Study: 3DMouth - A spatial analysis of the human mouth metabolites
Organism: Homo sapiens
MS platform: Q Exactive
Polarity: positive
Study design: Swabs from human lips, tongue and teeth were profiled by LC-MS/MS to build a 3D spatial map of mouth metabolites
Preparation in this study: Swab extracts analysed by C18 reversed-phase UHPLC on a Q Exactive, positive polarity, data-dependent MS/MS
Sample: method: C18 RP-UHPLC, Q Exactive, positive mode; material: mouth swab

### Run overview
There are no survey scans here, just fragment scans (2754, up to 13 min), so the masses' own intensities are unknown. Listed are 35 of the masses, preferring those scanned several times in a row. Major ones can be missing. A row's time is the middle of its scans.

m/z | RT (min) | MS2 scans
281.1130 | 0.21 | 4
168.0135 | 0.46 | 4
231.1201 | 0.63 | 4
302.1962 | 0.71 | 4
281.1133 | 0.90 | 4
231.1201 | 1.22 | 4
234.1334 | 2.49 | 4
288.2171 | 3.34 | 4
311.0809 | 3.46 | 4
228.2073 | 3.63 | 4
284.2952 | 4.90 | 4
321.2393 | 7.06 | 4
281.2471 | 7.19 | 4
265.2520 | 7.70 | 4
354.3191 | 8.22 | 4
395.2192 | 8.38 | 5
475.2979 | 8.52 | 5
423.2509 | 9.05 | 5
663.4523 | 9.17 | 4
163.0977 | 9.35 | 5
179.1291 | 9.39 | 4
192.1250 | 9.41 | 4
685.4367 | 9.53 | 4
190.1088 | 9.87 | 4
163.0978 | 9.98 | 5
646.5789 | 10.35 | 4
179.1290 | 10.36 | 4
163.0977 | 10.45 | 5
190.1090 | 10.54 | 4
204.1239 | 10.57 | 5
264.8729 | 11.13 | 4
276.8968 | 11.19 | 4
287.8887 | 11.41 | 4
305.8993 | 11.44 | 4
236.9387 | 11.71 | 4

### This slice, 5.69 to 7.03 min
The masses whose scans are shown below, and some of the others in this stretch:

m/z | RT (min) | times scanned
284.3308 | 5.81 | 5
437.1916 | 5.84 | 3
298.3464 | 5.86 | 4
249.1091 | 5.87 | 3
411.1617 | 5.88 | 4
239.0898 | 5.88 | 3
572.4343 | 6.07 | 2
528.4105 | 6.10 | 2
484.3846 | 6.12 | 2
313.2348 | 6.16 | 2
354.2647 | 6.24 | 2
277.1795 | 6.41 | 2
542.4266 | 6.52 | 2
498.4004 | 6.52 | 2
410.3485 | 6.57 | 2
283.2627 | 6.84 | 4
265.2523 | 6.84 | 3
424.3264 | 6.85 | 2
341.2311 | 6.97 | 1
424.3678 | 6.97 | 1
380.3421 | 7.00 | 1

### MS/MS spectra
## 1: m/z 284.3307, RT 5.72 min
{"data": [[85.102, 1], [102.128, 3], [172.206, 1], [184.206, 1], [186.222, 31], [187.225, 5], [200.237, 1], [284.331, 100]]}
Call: Best ion formula, uncertain: C19H42N+. (p = 0.77).
Peaks: 284.331: C19H42N+ (precursor); 186.222: C12H28N+ loss of C7H14; 102.128: C6H16N+

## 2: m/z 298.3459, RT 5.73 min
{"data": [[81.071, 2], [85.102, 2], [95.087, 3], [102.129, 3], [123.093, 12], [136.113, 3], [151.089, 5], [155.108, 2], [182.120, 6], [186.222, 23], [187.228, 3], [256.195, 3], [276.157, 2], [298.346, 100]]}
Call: Composition C20H44N+; not identified further. This scan alone may not settle the call.

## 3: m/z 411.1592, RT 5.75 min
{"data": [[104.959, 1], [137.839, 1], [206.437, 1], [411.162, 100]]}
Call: Best ion formula, uncertain: C18H28NaO9+. This ion alone may not settle the call.

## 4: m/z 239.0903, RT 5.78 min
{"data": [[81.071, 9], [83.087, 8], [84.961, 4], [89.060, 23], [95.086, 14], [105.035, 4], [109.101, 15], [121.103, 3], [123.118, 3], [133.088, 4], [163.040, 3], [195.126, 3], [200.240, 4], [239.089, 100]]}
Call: [M+Na]+ of C10H16O5; best candidate, uncertain: Lactone G (AA-DEG), O=C1CCCCC(=O)OCCOCCO1. This ion alone may not settle the call. (p = 0.58).
Peaks: 239.089: C10H16NaO5+ (precursor); 133.088: C6H13O3+; 121.103: C9H13+; 109.101: C8H13+; 105.035: C7H5O+; 95.086: C7H11+; 89.060: C4H9O2+; 83.087: C6H11+; 81.071: C6H9+

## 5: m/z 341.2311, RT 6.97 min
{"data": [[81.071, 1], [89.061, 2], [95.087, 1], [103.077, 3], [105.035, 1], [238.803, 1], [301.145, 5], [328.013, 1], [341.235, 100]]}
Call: Likely formula C17H34O5 ([M+Na]+, ion C17H34NaO5+). This ion alone may not settle the call. (p = 0.92).
Peaks: 341.235: C17H34NaO5+ (precursor); 105.035: C7H5O+; 103.077: C5H11O2+; 95.087: C7H11+; 81.071: C6H9+

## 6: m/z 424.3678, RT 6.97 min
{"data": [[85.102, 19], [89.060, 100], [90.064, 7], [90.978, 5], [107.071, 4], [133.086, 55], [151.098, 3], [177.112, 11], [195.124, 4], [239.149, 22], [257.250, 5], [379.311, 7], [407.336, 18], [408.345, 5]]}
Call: Likely Laureth-5, CCCCCCCCCCCCOCCOCCOCCOCCOCCO or a close isomer (C22H46O6, [M+NH4]+). (p = 0.80).
Peaks: 407.336: C22H47O6+ loss of NH3; 239.149: C10H23O6+; 195.124: C8H19O5+; 107.071: C4H11O3+; 85.102: C6H13+

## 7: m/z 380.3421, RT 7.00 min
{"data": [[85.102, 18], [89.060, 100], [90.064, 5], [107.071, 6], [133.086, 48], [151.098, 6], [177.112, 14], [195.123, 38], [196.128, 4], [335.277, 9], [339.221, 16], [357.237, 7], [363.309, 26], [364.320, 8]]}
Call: Likely 3,6,9,12-Tetraoxatetracosan-1-ol, CCCCCCCCCCCCOCCOCCOCCOCCO or a close isomer (C20H42O5, [M+NH4]+). (p = 0.81). Class: Organooxygen compounds.
Peaks: 363.309: C20H43O5+ loss of NH3; 195.123: C8H19O5+; 151.098: C6H15O4+; 107.071: C4H11O3+; 85.102: C6H13+

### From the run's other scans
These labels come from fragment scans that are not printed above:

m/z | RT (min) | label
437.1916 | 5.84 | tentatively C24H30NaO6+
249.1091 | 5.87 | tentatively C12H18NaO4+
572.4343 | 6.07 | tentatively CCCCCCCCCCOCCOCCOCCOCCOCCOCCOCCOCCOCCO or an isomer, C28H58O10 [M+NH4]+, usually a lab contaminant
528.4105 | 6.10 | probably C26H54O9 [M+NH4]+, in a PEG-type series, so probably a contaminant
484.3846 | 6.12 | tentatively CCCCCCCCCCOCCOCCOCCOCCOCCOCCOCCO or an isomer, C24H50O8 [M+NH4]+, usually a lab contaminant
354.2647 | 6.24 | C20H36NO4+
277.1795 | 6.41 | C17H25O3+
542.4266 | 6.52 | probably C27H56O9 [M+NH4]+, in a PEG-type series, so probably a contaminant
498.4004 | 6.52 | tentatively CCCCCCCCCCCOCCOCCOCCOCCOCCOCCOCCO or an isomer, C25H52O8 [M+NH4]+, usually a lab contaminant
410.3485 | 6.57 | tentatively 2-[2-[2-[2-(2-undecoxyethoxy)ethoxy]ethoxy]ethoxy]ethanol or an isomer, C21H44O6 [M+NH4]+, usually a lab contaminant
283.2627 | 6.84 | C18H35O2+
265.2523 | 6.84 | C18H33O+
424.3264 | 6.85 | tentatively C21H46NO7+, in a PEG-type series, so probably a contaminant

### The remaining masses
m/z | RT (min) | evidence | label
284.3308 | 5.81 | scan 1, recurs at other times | tentatively C19H42N+ (perhaps background, or a peak's tail)
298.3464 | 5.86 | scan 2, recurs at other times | probably C20H44N+ (perhaps background, or a peak's tail)
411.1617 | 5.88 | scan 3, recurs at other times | tentatively C18H28NaO9+ (perhaps background, or a peak's tail)
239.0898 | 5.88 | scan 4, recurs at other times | tentatively Lactone G (AA-DEG), C10H16O5 [M+Na]+, usually a lab contaminant (perhaps background, or a peak's tail)
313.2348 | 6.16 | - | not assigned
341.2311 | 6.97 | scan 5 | probably C17H34O5 [M+Na]+
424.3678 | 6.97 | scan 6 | likely Laureth-5 or an isomer, C22H46O6 [M+NH4]+, usually a lab contaminant
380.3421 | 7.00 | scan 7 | likely 3,6,9,12-Tetraoxatetracosan-1-ol or an isomer, C20H42O5 [M+NH4]+, usually a lab contaminant